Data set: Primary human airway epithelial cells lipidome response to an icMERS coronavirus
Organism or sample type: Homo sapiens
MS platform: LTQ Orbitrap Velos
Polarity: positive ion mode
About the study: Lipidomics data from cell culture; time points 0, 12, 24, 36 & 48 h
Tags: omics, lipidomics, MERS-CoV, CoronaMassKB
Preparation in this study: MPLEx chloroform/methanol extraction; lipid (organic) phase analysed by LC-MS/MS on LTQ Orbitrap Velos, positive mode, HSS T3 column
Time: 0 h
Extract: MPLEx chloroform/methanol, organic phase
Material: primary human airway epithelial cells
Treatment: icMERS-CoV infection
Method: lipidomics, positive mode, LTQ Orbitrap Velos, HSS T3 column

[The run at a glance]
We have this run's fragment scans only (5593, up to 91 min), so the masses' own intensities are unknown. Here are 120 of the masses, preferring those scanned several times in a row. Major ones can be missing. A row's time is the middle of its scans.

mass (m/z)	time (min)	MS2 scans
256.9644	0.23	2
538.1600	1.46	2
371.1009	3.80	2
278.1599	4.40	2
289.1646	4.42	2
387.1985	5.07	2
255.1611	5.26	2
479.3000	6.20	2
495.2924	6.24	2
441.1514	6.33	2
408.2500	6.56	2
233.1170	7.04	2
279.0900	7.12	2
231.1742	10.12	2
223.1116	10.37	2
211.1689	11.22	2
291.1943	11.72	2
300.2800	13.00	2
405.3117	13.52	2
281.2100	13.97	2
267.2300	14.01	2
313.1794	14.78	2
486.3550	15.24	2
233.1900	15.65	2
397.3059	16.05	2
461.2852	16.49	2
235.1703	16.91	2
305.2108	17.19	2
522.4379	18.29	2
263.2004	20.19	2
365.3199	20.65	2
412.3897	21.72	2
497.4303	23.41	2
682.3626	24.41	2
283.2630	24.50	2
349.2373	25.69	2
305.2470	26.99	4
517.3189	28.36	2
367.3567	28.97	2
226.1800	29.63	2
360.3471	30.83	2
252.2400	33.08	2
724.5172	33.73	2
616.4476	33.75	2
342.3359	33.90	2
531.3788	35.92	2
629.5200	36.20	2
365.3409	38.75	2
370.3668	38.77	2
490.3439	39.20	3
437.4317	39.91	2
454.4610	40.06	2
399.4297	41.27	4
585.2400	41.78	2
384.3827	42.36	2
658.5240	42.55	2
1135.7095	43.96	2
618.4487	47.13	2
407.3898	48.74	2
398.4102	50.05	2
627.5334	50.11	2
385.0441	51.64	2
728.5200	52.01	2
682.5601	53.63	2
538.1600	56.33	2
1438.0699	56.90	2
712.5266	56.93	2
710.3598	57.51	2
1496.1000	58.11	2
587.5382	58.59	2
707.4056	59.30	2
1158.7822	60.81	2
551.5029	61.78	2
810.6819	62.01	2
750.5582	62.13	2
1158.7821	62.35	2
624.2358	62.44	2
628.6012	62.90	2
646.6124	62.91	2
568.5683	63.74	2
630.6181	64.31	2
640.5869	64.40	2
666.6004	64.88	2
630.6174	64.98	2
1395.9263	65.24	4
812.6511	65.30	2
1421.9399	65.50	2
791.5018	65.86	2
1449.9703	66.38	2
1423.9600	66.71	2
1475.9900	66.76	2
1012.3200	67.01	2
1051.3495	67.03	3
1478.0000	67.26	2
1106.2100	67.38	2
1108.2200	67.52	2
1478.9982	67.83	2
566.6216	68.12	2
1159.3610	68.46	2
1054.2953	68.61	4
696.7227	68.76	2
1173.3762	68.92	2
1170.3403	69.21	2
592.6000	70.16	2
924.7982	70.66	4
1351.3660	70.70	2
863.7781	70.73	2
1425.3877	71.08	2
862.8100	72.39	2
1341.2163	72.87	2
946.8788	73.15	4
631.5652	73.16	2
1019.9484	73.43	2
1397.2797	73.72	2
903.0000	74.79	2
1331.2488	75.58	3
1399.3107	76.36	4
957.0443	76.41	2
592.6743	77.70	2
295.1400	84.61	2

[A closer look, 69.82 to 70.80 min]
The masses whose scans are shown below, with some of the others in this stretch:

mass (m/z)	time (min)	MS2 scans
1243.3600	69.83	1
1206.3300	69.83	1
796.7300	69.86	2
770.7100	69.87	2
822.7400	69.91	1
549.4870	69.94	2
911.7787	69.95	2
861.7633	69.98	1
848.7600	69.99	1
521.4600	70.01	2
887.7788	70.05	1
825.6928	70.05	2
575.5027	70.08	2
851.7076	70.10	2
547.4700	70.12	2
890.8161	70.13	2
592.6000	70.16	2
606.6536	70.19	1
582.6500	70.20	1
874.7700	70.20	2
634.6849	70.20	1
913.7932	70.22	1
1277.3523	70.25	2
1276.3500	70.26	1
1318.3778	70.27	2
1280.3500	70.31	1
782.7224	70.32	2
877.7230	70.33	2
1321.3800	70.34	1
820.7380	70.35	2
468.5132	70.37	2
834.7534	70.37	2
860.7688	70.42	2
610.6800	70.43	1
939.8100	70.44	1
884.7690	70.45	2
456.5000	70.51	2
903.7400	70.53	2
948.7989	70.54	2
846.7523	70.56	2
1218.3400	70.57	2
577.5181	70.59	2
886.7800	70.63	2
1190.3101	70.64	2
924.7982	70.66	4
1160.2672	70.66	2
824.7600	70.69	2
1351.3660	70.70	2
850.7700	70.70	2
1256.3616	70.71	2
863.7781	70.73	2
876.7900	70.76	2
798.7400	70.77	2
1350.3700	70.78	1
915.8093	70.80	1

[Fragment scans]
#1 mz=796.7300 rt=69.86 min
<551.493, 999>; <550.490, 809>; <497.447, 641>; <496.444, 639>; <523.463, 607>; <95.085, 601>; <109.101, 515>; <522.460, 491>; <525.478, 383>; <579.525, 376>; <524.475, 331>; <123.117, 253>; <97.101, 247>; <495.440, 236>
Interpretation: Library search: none. No formula scored well. Fragments with one fitting formula: 123.117 C9H15+, 109.101 C8H13+, 97.101 C7H13+, 95.085 C7H11+.

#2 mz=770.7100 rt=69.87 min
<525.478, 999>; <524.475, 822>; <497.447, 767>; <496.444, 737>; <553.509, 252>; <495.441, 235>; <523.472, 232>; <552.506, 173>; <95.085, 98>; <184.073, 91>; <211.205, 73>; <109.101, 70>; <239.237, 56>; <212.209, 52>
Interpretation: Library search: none. No formula scored well. Fragments with one fitting formula: 109.101 C8H13+, 95.085 C7H11+.

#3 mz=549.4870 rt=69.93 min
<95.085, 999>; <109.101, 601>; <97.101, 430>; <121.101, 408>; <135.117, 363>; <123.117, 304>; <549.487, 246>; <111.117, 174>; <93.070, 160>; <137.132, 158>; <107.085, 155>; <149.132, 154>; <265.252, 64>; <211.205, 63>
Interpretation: The ion is C35H65O4+. Confidence 0.99.
Peaks: 549.487 C35H65O4+ precursor; 265.252 C18H33O+; 211.205 C14H27O+; 149.132 C11H17+; 137.132 C10H17+; 135.117 C10H15+; 123.117 C9H15+; 121.101 C9H13+; 111.117 C8H15+; 109.101 C8H13+; 107.085 C8H11+; 97.101 C7H13+; 95.085 C7H11+; 93.070 C7H9+

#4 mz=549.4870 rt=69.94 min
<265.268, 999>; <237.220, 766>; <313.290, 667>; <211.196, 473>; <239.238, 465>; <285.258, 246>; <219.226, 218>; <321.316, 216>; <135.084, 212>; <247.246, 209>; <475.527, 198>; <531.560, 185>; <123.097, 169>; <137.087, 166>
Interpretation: Tentative composition C35H65O4+.

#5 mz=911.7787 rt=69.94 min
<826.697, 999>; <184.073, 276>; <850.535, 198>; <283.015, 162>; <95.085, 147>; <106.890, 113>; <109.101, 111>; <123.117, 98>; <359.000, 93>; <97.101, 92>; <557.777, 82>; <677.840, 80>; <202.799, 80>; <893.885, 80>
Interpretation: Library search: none. No formula scored well. Fragments with one fitting formula: 123.117 C9H15+, 109.101 C8H13+, 97.101 C7H13+, 95.085 C7H11+.

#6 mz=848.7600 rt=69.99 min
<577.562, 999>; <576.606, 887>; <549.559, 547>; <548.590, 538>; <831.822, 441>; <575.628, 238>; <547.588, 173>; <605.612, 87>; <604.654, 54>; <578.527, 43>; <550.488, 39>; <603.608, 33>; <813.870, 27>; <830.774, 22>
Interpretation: The ion is C53H100NO6+. What was isolated is the M+2 isotope of that ion. Confidence 0.92.

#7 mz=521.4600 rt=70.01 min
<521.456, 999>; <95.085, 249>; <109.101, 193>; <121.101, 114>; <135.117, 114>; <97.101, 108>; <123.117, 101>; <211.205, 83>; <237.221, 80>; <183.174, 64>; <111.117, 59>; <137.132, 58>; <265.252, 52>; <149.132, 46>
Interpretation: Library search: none. No formula scored well. Fragments with one fitting formula: 149.132 C11H17+, 137.132 C10H17+, 135.117 C10H15+, 123.117 C9H15+, 121.101 C9H13+, 111.117 C8H15+, 109.101 C8H13+, 97.101 C7H13+, 95.085 C7H11+.

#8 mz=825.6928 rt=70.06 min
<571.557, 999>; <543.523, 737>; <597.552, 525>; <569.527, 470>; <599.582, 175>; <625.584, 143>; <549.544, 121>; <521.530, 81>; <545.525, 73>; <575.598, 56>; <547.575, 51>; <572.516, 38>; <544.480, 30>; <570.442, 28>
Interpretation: The ion is C51H94NaO6+. This scan alone may not settle the call.

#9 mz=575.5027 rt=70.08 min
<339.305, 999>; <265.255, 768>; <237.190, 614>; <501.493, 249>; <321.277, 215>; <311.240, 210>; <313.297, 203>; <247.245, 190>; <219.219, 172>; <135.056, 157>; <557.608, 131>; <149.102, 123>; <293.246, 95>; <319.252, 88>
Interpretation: Tentative composition C37H67O4+.

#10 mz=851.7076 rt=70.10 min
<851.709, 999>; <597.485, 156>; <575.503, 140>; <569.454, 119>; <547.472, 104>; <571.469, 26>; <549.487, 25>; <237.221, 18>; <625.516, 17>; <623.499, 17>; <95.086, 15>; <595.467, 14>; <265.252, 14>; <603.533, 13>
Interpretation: C53H96NaO6+; most likely C53H96O6 as [M+Na]+. No structure assigned. Confidence 0.97.
Peaks: 851.709 C53H96NaO6+ precursor; 623.499 C39H68NaO4+; 595.467 C37H64NaO4+; 547.472 C35H63O4+; 265.252 C18H33O+; 237.221 C16H29O+; 95.086 C7H11+

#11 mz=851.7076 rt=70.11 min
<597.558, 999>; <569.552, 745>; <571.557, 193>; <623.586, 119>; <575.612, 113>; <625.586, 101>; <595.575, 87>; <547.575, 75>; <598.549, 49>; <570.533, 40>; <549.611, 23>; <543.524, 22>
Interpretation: C53H96NaO6+; most likely C53H96O6 as [M+Na]+. No structure assigned. Confidence 0.90. Likely class: Glycerolipids. This scan alone may not settle the call.
Peaks: 625.586 C41H78NaO2+; 575.612 C40H79O+; 569.552 C36H73O4+

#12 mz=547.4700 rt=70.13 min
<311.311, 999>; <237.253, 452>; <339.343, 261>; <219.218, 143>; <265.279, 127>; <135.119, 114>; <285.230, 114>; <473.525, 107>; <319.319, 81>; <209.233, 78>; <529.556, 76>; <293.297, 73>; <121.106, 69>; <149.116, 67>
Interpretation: The ion is C35H63O4+. This scan alone may not settle the call. Much of the strong signal is not assigned to this ion.

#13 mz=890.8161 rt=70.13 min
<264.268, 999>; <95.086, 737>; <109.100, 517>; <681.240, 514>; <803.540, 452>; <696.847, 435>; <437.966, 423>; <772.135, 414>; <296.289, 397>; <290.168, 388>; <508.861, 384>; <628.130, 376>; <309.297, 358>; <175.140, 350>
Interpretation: The ion is C56H108NO6+.

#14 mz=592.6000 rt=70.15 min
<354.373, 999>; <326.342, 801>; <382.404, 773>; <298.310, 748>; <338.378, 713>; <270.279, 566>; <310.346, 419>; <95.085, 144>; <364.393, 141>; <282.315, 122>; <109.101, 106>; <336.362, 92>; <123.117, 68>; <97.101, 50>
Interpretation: Tentative composition C39H78NO2+. Confidence 0.90.
Peaks: 382.404 C25H52NO+; 364.393 C25H50N+; 354.373 C23H48NO+; 338.378 C23H48N+; 336.362 C23H46N+; 326.342 C21H44NO+; 310.346 C21H44N+; 298.310 C19H40NO+; 282.315 C19H40N+; 270.279 C17H36NO+; 123.117 C9H15+; 109.101 C8H13+; 97.101 C7H13+; 95.085 C7H11+

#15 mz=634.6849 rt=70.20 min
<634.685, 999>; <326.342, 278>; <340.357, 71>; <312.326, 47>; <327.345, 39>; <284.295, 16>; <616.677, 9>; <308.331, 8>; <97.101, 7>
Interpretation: Level 4: C43H87NO | [M+H]+.
Peaks: 634.685 C43H88NO+ precursor; 340.357 C22H46NO+; 326.342 C21H44NO+; 312.326 C20H42NO+; 284.295 C18H38NO+

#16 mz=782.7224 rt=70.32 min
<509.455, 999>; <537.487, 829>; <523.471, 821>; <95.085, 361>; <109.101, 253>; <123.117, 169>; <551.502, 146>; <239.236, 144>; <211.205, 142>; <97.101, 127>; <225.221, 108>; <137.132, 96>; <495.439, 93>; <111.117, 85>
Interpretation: triacylglycerol; TG 45:0; C48H92O6; [M+NH4]+.
Peaks: 551.502 C35H67O4+; 537.487 C34H65O4+; 523.471 C33H63O4+; 509.455 C32H61O4+; 495.439 C31H59O4+; 239.236 C16H31O+; 225.221 C15H29O+; 211.205 C14H27O+; 137.132 C10H17+; 123.117 C9H15+; 111.117 C8H15+; 109.101 C8H13+; 97.101 C7H13+; 95.085 C7H11+

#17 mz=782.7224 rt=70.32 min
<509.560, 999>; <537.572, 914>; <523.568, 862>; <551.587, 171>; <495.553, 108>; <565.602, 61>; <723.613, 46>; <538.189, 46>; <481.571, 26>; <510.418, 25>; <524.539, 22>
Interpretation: Tentative composition C48H96NO6+.

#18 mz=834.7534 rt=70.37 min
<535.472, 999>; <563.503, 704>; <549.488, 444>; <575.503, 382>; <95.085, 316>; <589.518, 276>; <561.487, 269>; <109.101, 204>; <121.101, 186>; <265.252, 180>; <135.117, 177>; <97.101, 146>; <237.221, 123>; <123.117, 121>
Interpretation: [M+NH4]+ of TG 49:2, C52H96O6 (rule-based lipid annotation).
Peaks: 589.518 C38H69O4+; 575.503 C37H67O4+; 563.503 C36H67O4+; 561.487 C36H65O4+; 549.488 C35H65O4+; 535.472 C34H63O4+; 265.252 C18H33O+; 237.221 C16H29O+; 135.117 C10H15+; 123.117 C9H15+; 121.101 C9H13+; 109.101 C8H13+; 97.101 C7H13+; 95.085 C7H11+

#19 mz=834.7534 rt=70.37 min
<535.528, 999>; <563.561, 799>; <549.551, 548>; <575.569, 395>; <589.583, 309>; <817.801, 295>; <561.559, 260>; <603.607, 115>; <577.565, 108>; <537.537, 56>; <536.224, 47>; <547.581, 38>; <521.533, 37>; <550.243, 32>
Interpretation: Tentative composition C52H100NO6+.

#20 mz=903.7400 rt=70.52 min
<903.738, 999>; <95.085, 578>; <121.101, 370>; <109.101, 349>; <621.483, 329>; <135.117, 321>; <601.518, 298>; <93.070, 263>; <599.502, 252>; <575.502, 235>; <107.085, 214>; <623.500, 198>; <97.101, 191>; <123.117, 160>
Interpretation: C57H100NaO6+; most likely C57H100O6 as [M+Na]+. No structure assigned. Confidence 0.98. Likely class: Glycerolipids.
Peaks: 903.738 C57H100NaO6+ precursor; 621.483 C39H66NaO4+; 135.117 C10H15+; 123.117 C9H15+; 121.101 C9H13+; 109.101 C8H13+; 107.085 C8H11+; 97.101 C7H13+; 95.085 C7H11+; 93.070 C7H9+

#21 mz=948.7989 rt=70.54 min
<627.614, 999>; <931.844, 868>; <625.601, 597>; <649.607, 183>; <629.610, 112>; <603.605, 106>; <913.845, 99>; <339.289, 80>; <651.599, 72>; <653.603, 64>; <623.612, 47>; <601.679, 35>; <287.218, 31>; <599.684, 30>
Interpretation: Tentative composition C61H106NO6+. Confidence 0.87. Likely class: Glycerolipids.
Peaks: 653.603 C48H77+; 623.612 C44H79O+; 603.605 C41H79O2+; 339.289 C21H39O3+

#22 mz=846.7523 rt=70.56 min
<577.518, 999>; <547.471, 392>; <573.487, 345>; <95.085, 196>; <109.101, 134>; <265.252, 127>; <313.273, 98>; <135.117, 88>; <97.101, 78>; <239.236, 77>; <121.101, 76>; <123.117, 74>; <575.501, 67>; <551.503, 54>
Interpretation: Lipid: TG 50:3 (C53H96O6, [M+NH4]+).
Peaks: 577.518 C37H69O4+; 575.501 C37H67O4+; 573.487 C37H65O4+; 551.503 C35H67O4+; 547.471 C35H63O4+; 313.273 C19H37O3+; 265.252 C18H33O+; 239.236 C16H31O+; 135.117 C10H15+; 123.117 C9H15+; 121.101 C9H13+; 109.101 C8H13+; 97.101 C7H13+; 95.085 C7H11+

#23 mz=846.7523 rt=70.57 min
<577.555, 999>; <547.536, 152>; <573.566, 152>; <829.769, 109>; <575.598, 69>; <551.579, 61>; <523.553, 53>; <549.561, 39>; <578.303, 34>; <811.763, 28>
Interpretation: Tentative composition C53H100NO6+.
Peaks: 577.555 C38H73O3+

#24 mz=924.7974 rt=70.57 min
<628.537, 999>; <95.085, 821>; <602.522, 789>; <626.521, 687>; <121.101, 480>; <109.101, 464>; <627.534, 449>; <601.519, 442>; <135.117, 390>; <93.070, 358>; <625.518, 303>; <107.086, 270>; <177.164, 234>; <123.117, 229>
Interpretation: Lipid: TG 56:6 (C59H102O6, [M+NH4]+).
Peaks: 627.534 C41H71O4+; 625.518 C41H69O4+; 601.519 C39H69O4+; 177.164 C13H21+; 135.117 C10H15+; 123.117 C9H15+; 121.101 C9H13+; 109.101 C8H13+; 107.086 C8H11+; 95.085 C7H11+; 93.070 C7H9+

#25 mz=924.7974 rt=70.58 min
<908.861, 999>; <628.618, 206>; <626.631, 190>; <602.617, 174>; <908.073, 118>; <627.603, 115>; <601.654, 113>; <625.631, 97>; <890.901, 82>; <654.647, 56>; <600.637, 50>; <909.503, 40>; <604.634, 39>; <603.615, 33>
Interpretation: Tentative composition C59H106NO6+. This scan alone may not settle the call. Much of the strong signal is not assigned to this ion.

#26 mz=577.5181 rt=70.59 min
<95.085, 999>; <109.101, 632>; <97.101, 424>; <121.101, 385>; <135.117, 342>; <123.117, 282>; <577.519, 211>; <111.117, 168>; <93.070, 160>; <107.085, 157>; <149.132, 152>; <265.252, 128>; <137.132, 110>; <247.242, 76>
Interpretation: The ion is C37H69O4+. Confidence 1.00. Likely class: Glycerolipids.
Peaks: 577.519 C37H69O4+ precursor; 265.252 C18H33O+; 247.242 C18H31+; 149.132 C11H17+; 137.132 C10H17+; 135.117 C10H15+; 123.117 C9H15+; 121.101 C9H13+; 111.117 C8H15+; 109.101 C8H13+; 107.085 C8H11+; 97.101 C7H13+; 95.085 C7H11+; 93.070 C7H9+

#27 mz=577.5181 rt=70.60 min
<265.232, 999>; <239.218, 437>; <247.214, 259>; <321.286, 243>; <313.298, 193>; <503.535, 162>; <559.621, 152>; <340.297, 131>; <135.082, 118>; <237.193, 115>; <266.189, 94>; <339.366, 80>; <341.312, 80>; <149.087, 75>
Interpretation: The ion is C37H69O4+. This scan alone may not settle the call.

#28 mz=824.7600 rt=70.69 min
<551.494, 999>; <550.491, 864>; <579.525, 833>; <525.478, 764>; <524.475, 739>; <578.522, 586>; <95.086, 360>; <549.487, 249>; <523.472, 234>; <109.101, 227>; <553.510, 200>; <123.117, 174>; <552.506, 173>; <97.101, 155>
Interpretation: Tentative composition C51H100NO6+. What was isolated is the M+2 isotope of that ion.

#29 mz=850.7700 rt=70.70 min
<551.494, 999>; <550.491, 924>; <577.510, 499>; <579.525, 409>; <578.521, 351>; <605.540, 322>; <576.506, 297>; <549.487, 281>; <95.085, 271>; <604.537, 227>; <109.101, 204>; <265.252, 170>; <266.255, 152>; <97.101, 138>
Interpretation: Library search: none. No formula scored well. Fragments with one fitting formula: 109.101 C8H13+, 97.101 C7H13+, 95.085 C7H11+.

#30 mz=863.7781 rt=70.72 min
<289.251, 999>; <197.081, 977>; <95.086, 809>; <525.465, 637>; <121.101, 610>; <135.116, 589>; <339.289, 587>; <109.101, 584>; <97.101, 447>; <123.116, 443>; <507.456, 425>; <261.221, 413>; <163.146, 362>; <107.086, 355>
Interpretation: Tentative composition C53H103N2O6+. This ion alone may not settle the call. Confidence 0.90.
Peaks: 339.289 C21H39O3+; 289.251 C20H33O+; 261.221 C18H29O+; 197.081 C10H13O4+; 135.116 C10H15+; 123.116 C9H15+; 121.101 C9H13+; 109.101 C8H13+; 107.086 C8H11+; 97.101 C7H13+; 95.086 C7H11+

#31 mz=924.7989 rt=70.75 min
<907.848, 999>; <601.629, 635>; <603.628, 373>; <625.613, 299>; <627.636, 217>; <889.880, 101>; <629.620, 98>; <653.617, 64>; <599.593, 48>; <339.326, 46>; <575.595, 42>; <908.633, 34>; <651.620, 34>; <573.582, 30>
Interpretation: Tentative composition C59H106NO6+.

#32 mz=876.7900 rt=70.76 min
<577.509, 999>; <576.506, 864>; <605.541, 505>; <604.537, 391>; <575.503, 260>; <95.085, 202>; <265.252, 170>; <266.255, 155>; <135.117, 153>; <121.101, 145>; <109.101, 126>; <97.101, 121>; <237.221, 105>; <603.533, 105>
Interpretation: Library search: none. No formula scored well. Fragments with one fitting formula: 135.117 C10H15+, 121.101 C9H13+, 109.101 C8H13+, 97.101 C7H13+, 95.085 C7H11+.

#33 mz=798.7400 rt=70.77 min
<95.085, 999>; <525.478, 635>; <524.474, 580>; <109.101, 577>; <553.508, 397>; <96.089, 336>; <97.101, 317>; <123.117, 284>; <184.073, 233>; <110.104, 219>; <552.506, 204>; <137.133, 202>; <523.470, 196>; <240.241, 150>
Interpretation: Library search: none. No formula scored well. Fragments with one fitting formula: 137.133 C10H17+, 123.117 C9H15+, 109.101 C8H13+, 97.101 C7H13+, 95.085 C7H11+.

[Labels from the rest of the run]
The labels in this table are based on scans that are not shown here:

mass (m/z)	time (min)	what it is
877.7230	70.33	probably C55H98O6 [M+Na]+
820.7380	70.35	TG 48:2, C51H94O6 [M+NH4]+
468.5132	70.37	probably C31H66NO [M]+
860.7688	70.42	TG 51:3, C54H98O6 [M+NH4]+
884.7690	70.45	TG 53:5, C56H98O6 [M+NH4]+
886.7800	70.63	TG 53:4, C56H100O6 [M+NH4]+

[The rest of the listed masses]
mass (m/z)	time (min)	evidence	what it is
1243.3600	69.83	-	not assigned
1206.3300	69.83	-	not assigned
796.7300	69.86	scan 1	not assigned
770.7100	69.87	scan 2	not assigned
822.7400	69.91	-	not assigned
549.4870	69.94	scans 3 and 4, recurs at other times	C35H65O4+ (perhaps background, or a peak's tail)
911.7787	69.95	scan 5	not assigned
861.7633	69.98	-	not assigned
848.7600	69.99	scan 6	perhaps an isotope peak of C53H100NO6+
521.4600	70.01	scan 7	not assigned
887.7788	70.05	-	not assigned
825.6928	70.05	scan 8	probably C51H94NaO6+
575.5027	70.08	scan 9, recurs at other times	tentatively C37H67O4+ (perhaps background, or a peak's tail)
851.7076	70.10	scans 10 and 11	probably C53H96O6 [M+Na]+
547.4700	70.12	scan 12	probably C35H63O4+ (the spectrum may be mixed)
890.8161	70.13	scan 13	probably C56H108NO6+
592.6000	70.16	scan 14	tentatively C39H78NO2+
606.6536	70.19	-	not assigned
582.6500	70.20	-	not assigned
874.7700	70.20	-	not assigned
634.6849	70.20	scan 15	probably C43H87NO [M+H]+
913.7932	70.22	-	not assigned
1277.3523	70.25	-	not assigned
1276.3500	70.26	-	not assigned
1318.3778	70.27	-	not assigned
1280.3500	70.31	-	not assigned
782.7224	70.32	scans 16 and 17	TG 45:0, C48H92O6 [M+NH4]+
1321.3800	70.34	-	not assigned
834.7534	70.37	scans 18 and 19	TG 49:2, C52H96O6 [M+NH4]+
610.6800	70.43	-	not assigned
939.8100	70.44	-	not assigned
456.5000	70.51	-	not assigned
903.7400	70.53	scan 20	probably C57H100O6 [M+Na]+
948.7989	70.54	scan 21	tentatively C61H106NO6+
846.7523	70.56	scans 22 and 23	TG 50:3, C53H96O6 [M+NH4]+
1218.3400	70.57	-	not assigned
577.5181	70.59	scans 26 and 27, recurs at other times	C37H69O4+ (perhaps background, or a peak's tail)
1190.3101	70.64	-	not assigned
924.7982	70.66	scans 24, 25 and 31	TG 56:6, C59H102O6 [M+NH4]+
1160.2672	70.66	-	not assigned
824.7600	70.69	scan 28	perhaps an isotope peak of C51H100NO6+
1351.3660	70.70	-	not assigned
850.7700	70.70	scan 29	not assigned
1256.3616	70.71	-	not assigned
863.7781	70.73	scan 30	tentatively C53H103N2O6+
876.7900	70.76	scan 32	not assigned
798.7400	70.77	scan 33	not assigned
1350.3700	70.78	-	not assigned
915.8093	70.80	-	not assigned